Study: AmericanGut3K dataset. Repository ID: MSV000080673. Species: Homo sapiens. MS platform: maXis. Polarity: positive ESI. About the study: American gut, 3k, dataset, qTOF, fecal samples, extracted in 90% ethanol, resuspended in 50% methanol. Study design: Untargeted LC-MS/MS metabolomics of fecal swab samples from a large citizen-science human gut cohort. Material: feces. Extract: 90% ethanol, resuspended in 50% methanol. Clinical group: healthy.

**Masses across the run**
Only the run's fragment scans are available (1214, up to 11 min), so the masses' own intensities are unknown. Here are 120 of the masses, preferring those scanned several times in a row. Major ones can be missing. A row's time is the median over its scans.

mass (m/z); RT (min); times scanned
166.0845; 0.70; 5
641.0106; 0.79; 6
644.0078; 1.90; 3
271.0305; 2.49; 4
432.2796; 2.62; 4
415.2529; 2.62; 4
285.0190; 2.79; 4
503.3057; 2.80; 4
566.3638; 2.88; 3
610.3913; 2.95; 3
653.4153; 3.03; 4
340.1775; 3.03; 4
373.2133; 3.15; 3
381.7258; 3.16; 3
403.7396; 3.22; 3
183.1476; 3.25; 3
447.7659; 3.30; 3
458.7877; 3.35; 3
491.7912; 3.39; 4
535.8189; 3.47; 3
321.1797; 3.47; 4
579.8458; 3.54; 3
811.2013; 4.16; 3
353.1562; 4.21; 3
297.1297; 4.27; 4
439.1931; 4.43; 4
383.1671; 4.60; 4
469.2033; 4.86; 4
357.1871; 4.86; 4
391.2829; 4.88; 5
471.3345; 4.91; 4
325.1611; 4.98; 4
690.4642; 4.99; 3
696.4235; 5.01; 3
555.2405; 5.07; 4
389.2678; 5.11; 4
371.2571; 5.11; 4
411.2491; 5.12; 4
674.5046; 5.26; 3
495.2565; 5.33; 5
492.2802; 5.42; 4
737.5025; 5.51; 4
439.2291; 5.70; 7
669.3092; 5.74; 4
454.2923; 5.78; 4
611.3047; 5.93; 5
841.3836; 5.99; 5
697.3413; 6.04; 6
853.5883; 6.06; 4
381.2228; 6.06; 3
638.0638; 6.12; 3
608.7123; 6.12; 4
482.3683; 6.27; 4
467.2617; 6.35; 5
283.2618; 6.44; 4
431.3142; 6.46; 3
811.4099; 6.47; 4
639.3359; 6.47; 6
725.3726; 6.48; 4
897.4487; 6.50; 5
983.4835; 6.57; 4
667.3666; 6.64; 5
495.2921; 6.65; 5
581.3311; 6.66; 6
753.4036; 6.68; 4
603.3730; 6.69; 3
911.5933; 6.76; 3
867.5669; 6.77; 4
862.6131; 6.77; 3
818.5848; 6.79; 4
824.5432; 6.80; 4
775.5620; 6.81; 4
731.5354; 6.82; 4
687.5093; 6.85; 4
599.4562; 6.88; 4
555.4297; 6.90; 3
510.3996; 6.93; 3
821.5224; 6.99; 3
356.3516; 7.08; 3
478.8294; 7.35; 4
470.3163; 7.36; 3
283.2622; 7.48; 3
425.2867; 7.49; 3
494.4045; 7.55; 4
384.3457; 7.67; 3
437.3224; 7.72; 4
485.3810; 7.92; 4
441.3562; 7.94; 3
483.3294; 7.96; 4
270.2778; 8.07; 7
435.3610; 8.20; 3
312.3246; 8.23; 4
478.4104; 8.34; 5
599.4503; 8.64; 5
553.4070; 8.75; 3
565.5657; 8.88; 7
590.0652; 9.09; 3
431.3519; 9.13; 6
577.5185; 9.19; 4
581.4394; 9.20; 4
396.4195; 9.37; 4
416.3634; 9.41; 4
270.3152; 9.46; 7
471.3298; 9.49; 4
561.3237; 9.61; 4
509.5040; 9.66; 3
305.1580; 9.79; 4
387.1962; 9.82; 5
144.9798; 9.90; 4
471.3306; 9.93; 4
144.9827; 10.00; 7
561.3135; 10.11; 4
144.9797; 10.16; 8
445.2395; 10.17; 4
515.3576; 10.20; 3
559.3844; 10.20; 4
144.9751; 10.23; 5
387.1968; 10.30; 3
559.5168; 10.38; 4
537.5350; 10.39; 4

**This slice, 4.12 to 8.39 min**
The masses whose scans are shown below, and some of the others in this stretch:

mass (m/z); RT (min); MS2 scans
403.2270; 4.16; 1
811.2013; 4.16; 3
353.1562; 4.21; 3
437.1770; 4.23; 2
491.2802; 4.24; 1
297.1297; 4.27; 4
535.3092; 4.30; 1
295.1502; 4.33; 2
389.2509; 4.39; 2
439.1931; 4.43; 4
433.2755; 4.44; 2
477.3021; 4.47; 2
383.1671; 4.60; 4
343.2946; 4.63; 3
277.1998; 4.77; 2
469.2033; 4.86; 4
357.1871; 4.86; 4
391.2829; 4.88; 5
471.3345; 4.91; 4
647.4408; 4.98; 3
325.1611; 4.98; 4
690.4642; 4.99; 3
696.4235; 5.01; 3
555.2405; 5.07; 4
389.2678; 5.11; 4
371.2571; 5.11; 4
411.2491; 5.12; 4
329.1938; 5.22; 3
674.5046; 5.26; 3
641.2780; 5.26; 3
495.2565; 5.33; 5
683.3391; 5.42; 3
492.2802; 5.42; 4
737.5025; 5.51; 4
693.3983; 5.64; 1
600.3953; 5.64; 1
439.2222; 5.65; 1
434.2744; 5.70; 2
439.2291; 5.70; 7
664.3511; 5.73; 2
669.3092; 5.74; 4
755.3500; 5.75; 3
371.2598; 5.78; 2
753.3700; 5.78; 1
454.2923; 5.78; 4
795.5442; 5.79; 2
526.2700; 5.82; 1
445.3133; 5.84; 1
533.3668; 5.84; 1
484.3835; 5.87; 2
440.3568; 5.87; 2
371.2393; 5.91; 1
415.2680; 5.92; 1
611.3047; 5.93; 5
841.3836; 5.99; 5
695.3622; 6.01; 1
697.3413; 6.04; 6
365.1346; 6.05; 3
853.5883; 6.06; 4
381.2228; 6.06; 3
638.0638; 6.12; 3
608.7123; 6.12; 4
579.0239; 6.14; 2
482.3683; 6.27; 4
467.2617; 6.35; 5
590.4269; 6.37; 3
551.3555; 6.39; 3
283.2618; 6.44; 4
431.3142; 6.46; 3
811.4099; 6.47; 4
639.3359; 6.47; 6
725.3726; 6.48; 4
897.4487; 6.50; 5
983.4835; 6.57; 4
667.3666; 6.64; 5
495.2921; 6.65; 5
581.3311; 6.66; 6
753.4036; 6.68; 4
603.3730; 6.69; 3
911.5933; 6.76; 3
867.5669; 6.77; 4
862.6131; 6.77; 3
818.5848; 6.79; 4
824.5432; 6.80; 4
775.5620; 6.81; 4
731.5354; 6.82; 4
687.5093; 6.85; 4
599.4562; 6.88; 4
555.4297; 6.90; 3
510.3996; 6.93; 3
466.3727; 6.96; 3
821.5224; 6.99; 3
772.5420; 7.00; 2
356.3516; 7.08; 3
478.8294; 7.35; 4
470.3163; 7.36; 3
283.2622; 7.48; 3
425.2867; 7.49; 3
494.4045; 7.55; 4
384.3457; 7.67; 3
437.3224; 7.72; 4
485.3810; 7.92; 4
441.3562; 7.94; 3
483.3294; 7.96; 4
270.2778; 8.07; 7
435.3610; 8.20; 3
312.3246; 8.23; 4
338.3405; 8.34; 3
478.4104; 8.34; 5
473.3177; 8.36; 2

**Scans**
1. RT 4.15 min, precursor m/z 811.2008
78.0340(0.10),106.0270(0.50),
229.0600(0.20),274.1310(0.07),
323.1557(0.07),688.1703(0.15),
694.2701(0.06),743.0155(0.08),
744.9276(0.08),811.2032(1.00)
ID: Tentatively inositol hexanicotinate, O=C(OC1C(OC(=O)c2cccnc2)C(OC(=O)c2cccnc2)C(OC(=O)c2cccnc2)C(OC(=O)c2cccnc2)C1OC(=O)c1cccnc1)c1cccnc1 (C42H30N6O12, [M+H]+). Class: Carboxylic acids and derivatives.
Peak assignments:
  811.2032 = C42H31N6O12+ (precursor)
  229.0600 = C12H9N2O3+
  106.0270 = C4H2N4+•
  78.0340 = C5H4N+
Chance of each structure for C42H30N6O12 [M+H]+:
  inositol hexanicotinate, O=C(OC1C(OC(=O)c2cccnc2)C(OC(=O)c2cccnc2)C(OC(=O)c2cccnc2)C(OC(=O)c2cccnc2)C1OC(=O)c1cccnc1)c1cccnc1 65%
  O=C(OC1C(OC(=O)c2cccnc2)C(OC(=O)c2cccnc2)C(OC(=O)c2ccccn2)C(OC(=O)c2cccnc2)C1OC(=O)c1cccnc1)c1cccnc1 13%
  O=C(OC1C(OC(=O)c2cccnc2)C(OC(=O)c2cccnc2)C(OC(=O)c2cccnc2)C(OC(=O)c2cccnc2)C1OC(=O)c1cccnc1)c1ccncc1 7%
  none of these 15%

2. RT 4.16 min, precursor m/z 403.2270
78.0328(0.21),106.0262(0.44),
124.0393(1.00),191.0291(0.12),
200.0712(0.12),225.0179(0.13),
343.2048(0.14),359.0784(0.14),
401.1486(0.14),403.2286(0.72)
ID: Losses from the precursor: C2H4O2 to 343.2048. Small ions: 124.0393 C6H6NO2+.

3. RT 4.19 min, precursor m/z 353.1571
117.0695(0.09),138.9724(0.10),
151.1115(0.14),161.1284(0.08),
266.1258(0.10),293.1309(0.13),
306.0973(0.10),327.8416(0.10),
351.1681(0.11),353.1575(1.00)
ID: Ion formula probably C16H26NaO7+.

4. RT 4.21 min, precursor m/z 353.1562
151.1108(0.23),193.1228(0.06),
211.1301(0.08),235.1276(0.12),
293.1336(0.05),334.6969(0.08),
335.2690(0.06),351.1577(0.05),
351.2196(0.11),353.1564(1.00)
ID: Ion formula probably C16H26NaO7+.

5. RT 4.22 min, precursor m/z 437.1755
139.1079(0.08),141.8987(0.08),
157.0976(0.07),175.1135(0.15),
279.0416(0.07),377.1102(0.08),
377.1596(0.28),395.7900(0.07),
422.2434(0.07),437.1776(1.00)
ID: Ion formula probably C20H30NaO9+. This scan alone may not settle the call.

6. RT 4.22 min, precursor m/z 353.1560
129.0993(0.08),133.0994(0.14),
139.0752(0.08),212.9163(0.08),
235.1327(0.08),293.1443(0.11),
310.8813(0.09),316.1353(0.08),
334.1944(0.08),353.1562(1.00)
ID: Ion formula probably C16H26NaO7+. This scan alone may not settle the call.

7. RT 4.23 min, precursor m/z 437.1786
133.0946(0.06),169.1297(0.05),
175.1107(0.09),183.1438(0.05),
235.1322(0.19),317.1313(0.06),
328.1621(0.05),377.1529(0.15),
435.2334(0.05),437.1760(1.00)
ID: Ion formula probably C20H30NaO9+. This scan alone may not settle the call.

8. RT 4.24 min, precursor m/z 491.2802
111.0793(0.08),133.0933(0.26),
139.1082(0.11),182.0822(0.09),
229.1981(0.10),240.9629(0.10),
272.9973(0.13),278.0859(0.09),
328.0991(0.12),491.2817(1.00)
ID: Ion formula probably C22H44NaO10+. This ion alone may not settle the call.

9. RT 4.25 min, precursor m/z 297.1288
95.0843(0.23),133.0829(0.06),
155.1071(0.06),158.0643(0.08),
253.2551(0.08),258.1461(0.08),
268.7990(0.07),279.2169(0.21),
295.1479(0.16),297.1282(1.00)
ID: Ion formula probably C13H22NaO6+. This scan alone may not settle the call.

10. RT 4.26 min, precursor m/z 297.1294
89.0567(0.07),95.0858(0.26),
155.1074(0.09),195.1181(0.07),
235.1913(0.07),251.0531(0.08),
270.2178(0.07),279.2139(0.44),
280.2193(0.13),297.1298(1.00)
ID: Ion formula probably C13H22NaO6+. This scan alone may not settle the call.

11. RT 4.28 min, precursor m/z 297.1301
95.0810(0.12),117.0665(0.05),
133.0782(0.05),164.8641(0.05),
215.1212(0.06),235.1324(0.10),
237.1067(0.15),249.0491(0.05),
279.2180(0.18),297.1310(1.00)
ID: Ion formula probably C13H22NaO6+. This scan alone may not settle the call.

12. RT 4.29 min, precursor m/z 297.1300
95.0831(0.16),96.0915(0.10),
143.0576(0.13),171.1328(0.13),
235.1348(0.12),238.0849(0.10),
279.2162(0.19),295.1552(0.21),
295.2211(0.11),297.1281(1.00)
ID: Ion formula probably C13H22NaO6+. This scan alone may not settle the call.

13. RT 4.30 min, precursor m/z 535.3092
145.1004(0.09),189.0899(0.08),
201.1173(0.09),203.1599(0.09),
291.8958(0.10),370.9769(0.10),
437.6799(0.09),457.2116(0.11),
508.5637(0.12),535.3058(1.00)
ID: Ion formula probably C24H48NaO11+. This ion alone may not settle the call.

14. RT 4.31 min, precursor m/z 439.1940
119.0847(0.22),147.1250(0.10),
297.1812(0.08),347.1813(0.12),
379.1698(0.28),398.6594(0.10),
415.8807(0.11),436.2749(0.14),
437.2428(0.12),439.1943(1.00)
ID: Ion formula probably C20H32NaO9+.

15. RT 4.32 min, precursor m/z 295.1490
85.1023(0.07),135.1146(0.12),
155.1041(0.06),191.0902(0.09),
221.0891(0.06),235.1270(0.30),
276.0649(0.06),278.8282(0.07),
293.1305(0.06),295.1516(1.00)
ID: Losses from the precursor: C2H4O2 to 235.1270.

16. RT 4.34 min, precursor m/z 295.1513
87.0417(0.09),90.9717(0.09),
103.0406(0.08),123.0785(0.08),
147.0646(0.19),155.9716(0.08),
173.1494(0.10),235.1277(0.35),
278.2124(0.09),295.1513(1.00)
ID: Ion formula probably C14H24NaO5+.

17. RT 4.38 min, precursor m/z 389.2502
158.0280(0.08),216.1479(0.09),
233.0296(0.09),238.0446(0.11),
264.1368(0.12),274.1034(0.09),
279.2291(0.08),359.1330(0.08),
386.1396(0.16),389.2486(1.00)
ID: Ion formula probably C18H38NaO7+. This ion alone may not settle the call.

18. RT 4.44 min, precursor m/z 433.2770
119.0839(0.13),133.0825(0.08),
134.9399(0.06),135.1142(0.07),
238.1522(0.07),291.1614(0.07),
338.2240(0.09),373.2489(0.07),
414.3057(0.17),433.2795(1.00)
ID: Ion formula probably C20H42NaO8+. This ion alone may not settle the call.

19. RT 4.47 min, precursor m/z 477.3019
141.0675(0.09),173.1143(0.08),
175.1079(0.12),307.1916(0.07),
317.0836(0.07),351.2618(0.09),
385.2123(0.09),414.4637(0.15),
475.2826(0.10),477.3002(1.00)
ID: Ion formula probably C22H46NaO9+. This ion alone may not settle the call.

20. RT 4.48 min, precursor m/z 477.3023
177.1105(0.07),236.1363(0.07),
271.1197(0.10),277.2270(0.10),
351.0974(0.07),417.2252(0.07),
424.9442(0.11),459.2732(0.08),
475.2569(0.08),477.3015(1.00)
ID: Ion formula probably C22H46NaO9+. This ion alone may not settle the call.

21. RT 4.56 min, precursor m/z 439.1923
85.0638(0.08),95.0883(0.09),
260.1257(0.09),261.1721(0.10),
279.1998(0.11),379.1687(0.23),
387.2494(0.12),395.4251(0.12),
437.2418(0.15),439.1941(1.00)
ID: Ion formula probably C20H32NaO9+. This scan alone may not settle the call.

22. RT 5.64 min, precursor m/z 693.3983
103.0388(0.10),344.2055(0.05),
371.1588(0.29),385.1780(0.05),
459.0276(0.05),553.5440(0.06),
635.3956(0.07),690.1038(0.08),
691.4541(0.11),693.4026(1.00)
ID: Ion formula probably C32H62NaO14+. This ion alone may not settle the call.

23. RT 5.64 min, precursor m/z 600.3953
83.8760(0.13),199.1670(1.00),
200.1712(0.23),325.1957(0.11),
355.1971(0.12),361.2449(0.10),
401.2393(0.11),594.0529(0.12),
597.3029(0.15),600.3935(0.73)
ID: Ion formula probably C28H58NO12+. This scan alone may not settle the call. Much of the strong signal is not assigned to this ion.

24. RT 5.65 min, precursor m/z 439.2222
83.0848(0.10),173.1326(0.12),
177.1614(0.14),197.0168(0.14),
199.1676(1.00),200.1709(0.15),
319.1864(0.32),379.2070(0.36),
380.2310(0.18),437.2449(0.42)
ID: Ion formula probably C25H31N2O5+.

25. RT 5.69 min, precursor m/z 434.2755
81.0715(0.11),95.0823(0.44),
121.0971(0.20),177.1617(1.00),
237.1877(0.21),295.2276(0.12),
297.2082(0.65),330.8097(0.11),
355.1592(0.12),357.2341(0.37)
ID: Composition C21H40NO8+; not identified further. This scan alone may not settle the call. Much of the strong signal is not assigned to this ion.

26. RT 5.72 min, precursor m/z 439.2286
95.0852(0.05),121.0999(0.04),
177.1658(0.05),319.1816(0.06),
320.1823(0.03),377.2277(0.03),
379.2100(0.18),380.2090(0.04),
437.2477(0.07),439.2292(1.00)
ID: Composition C21H36NaO8+; not identified further. This scan alone may not settle the call.
Peak assignments:
  439.2292 = C21H36NaO8+ (precursor)
  377.2277 = C20H34NaO5+ (CH2O3 lost)
  121.0999 = C9H13+
  95.0852 = C7H11+

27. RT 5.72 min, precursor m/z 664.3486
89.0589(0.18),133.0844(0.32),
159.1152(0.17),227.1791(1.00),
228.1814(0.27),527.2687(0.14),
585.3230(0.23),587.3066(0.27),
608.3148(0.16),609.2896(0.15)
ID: Ion formula probably C39H46N5O5+. This scan alone may not settle the call.
Peak assignments:
  609.2896 = C35H39N5O5+•
  587.3066 = C33H41N5O5+•
  585.3230 = C38H41N4O2+ (CH5NO3 lost)
  527.2687 = C36H35N2O2+
  227.1791 = C17H23+

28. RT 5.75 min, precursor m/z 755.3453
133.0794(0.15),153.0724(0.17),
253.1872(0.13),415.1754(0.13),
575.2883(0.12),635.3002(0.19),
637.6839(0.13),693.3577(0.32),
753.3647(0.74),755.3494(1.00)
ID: Ion formula probably C35H56NaO16+. This ion alone may not settle the call.

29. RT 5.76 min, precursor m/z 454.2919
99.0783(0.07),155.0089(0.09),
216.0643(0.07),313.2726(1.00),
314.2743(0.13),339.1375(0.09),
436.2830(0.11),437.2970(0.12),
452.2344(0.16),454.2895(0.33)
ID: Fragments are those of a lysophosphatidylethanolamine. Mass fits LPE 16:0, C21H44NO7P, as [M+H]+.
Peak assignments:
  454.2895 = C21H45NO7P+ (precursor)
  436.2830 = C21H43NO6P+ (H2O lost)
  313.2726 = C19H37O3+

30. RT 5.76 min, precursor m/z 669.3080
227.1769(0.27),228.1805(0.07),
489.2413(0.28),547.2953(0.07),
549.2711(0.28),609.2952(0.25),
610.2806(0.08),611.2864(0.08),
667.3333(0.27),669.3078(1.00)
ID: Ion formula probably C31H50NaO14+. This scan alone may not settle the call.

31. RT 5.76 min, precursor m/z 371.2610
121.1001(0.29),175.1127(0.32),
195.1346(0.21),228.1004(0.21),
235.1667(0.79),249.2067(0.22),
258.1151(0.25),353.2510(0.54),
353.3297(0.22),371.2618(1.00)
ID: Losses from the precursor: H2O to 353.2510. Small ions: 121.1001 C9H13+.

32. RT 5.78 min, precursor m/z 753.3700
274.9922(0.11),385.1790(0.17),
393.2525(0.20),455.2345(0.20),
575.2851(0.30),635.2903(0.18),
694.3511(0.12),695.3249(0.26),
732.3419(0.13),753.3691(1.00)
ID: Ion formula probably C36H58NaO15+. This scan alone may not settle the call.

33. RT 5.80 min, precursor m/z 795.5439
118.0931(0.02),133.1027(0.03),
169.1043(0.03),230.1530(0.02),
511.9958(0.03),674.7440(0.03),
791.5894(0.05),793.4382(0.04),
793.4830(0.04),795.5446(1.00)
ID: Ion formula probably C39H80NaO14+. This ion alone may not settle the call.

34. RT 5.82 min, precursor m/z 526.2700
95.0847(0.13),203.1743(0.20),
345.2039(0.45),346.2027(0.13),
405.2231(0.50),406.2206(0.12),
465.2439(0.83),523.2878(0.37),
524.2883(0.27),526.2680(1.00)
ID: Small ions: 95.0847 C7H11+.

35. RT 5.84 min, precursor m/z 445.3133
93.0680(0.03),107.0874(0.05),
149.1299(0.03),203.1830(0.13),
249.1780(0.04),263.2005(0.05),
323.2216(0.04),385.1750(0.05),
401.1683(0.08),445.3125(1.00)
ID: Ion formula probably C22H46NaO7+. This ion alone may not settle the call.

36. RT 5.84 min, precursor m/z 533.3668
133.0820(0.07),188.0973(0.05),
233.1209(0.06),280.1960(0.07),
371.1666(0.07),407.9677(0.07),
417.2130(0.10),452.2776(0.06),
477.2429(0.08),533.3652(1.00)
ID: Composition C26H54NaO9+; not identified further. This ion alone may not settle the call.

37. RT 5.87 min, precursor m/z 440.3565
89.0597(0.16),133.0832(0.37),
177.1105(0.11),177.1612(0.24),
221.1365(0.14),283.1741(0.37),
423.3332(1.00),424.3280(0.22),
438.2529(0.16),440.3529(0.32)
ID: Composition C22H50NO7+; not identified further. Class: Organooxygen compounds. This scan alone may not settle the call.
Peak assignments:
  440.3529 = C22H50NO7+ (precursor)
  424.3280 = C21H46NO7+ (CH4 lost)
  423.3332 = C22H47O7+ (NH3 lost)
  283.1741 = C12H27O7+
  221.1365 = C10H21O5+
  89.0597 = C4H9O2+

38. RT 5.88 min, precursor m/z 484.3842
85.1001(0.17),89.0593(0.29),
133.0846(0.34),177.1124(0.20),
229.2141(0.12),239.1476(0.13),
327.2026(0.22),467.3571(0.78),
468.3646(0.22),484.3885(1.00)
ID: Tentative formulas, best first: C23H55N3O5P+, score 0.17. Losses from the precursor: NH3 to 467.3571. Small ions: 89.0593 C4H9O2+, 85.1001 C6H13+. Possible markers: 89.0593 (polyethylene glycol unit).

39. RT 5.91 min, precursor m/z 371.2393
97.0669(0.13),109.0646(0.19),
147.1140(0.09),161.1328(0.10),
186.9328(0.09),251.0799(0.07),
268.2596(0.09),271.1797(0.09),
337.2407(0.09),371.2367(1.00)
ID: Small ions: 161.1328 C12H17+.

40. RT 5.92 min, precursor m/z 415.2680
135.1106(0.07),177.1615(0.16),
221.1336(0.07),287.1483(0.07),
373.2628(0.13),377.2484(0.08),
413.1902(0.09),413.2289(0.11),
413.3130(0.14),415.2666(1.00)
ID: Ion formula probably C22H39O7+. This scan alone may not settle the call.

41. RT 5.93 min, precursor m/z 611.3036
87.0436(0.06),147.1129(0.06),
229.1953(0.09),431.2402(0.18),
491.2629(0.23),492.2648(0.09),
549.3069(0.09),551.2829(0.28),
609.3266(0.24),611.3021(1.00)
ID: Ion formula probably C29H48NaO12+. This scan alone may not settle the call.
Peak assignments:
  611.3021 = C29H48NaO12+ (precursor)
  431.2402 = C23H36NaO6+
  229.1953 = C17H25+
  87.0436 = C4H7O2+

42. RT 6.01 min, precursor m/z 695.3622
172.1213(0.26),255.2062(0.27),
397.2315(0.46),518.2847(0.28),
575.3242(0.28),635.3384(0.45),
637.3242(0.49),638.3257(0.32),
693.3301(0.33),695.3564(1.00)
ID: Formula C39H44F2N8O2 ([M+H]+), rings plus double bonds: 21. No structure assigned.
Peak assignments:
  695.3564 = C39H45F2N8O2+ (precursor)
  637.3242 = C38H41F2N5O2+•
  635.3384 = C37H41F2N8+ (C2H4O2 lost)

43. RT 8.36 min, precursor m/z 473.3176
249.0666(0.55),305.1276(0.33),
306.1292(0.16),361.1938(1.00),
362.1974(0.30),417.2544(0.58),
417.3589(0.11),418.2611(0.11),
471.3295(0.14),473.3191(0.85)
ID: C29H46O3P+; most likely C29H45O3P as [M+H]+. No structure assigned. Class: Benzene and substituted derivatives.
Peak assignments:
  473.3191 = C29H46O3P+ (precursor)
  418.2611 = C25H39O3P+•
  417.2544 = C25H38O3P+ (C4H8 lost)
  361.1938 = C21H30O3P+
  305.1276 = C17H22O3P+
  249.0666 = C13H14O3P+
Chance of each structure for C29H45O3P [M+H]+:
  CC(C)(C)c1ccc(OP(C)(=O)Oc2ccc(C(C)(C)C)cc2C(C)(C)C)c(C(C)(C)C)c1 25%
  bis(2,4-ditert-butylphenyl) methyl phosphite, COP(Oc1ccc(C(C)(C)C)cc1C(C)(C)C)Oc1ccc(C(C)(C)C)cc1C(C)(C)C 14%
  Cc1cc(C(C)(C)C)c(OP(O)Oc2ccc(C(C)(C)C)cc2C(C)(C)C)c(C(C)(C)C)c1 11%
  none of these 50%

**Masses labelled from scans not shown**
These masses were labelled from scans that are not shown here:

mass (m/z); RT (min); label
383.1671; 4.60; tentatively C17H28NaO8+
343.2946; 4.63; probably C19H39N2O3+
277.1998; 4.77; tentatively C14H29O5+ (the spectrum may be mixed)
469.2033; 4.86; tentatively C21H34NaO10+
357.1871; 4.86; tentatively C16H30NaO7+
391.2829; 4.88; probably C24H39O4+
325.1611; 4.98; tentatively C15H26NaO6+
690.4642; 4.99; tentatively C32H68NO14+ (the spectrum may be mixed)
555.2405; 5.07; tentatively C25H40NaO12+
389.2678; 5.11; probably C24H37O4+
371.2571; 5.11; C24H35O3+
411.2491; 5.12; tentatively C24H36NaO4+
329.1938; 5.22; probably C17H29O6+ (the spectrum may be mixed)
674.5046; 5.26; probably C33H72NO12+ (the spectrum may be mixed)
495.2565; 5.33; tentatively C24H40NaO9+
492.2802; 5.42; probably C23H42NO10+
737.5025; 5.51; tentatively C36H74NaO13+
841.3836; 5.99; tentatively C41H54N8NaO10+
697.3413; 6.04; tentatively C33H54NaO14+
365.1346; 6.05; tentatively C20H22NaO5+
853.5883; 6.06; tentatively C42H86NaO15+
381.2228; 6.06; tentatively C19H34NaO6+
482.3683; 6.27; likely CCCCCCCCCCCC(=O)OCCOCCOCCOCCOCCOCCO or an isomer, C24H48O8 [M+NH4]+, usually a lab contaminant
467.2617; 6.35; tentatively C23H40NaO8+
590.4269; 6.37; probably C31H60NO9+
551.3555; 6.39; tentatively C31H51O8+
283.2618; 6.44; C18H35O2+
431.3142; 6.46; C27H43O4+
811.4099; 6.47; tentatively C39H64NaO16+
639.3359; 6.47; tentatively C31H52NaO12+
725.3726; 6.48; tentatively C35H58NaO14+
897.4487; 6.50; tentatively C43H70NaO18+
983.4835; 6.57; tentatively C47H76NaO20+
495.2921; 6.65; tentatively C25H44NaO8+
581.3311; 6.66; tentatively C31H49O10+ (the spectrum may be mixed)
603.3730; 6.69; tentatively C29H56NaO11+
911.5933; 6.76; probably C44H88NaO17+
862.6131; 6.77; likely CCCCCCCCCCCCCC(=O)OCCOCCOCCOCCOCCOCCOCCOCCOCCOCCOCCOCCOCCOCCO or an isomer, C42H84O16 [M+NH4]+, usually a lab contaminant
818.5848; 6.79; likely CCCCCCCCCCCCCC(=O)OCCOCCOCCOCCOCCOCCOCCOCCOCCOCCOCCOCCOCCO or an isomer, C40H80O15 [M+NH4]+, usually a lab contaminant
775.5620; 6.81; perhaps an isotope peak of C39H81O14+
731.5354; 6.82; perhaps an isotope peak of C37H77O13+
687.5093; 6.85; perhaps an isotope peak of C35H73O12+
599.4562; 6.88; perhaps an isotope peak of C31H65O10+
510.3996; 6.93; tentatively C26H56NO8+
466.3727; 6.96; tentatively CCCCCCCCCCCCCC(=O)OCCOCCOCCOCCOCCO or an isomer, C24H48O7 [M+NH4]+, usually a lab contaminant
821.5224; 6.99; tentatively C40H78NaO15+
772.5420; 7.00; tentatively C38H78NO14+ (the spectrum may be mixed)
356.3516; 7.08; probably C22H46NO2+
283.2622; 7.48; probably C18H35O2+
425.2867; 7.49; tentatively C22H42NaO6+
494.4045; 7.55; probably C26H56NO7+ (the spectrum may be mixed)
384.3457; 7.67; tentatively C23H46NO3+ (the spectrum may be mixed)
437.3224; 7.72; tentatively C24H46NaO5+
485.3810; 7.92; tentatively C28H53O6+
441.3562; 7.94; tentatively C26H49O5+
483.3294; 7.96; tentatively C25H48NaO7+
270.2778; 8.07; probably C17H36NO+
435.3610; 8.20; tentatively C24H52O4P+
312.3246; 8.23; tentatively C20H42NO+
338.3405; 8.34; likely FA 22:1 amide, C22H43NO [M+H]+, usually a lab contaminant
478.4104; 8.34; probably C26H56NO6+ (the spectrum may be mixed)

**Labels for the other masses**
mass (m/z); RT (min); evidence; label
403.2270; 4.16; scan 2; not assigned
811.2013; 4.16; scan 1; tentatively inositol hexanicotinate, C42H30N6O12 [M+H]+
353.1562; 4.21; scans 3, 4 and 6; tentatively C16H26NaO7+
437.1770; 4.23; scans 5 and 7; tentatively C20H30NaO9+
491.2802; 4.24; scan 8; tentatively C22H44NaO10+
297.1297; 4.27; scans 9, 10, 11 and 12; tentatively C13H22NaO6+
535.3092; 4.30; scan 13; tentatively C24H48NaO11+
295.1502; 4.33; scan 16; tentatively C14H24NaO5+
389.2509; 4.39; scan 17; tentatively C18H38NaO7+, in a PEG-type series, so probably a contaminant
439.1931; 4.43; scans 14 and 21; tentatively C20H32NaO9+
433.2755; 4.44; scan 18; tentatively C20H42NaO8+, in a PEG-type series, so probably a contaminant
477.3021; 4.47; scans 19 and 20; tentatively C22H46NaO9+, in a PEG-type series, so probably a contaminant
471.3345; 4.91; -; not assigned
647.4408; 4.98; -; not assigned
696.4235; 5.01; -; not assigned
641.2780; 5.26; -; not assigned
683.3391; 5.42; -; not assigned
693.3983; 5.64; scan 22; tentatively C32H62NaO14+
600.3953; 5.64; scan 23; tentatively C28H58NO12+ (the spectrum may be mixed)
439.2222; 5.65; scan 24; tentatively C25H31N2O5+
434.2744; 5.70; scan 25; probably C21H40NO8+ (the spectrum may be mixed)
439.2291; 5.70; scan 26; probably C21H36NaO8+
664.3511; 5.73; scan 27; tentatively C39H46N5O5+
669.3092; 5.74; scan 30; tentatively C31H50NaO14+
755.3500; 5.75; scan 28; tentatively C35H56NaO16+
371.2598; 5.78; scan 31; not assigned
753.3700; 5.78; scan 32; tentatively C36H58NaO15+
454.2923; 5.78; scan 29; LPE 16:0, C21H44NO7P [M+H]+
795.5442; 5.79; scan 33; tentatively C39H80NaO14+
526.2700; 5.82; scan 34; not assigned
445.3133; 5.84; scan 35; tentatively C22H46NaO7+
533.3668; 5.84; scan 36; probably C26H54NaO9+
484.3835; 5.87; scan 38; not assigned
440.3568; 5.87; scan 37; probably C22H50NO7+
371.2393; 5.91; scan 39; not assigned
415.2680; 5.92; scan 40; tentatively C22H39O7+
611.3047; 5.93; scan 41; tentatively C29H48NaO12+
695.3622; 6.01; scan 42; probably C39H44F2N8O2 [M+H]+
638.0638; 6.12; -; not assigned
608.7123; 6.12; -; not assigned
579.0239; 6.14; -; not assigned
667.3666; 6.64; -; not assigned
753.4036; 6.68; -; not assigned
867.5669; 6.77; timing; probably [M+Na]+ of the molecule that gives 862.6131 (C42H84O16), usually a lab contaminant
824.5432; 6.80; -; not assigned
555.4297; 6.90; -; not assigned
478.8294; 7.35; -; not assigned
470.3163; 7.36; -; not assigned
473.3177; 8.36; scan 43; probably C29H45O3P [M+H]+

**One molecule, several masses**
- At 6.77 min, 2 masses probably come from one molecule, likely CCCCCCCCCCCCCC(=O)OCCOCCOCCOCCOCCOCCOCCOCCOCCOCCOCCOCCOCCOCCO or an isomer (C42H84O16), usually a lab contaminant: 862.6131 [M+NH4]+ and 867.5669 [M+Na]+.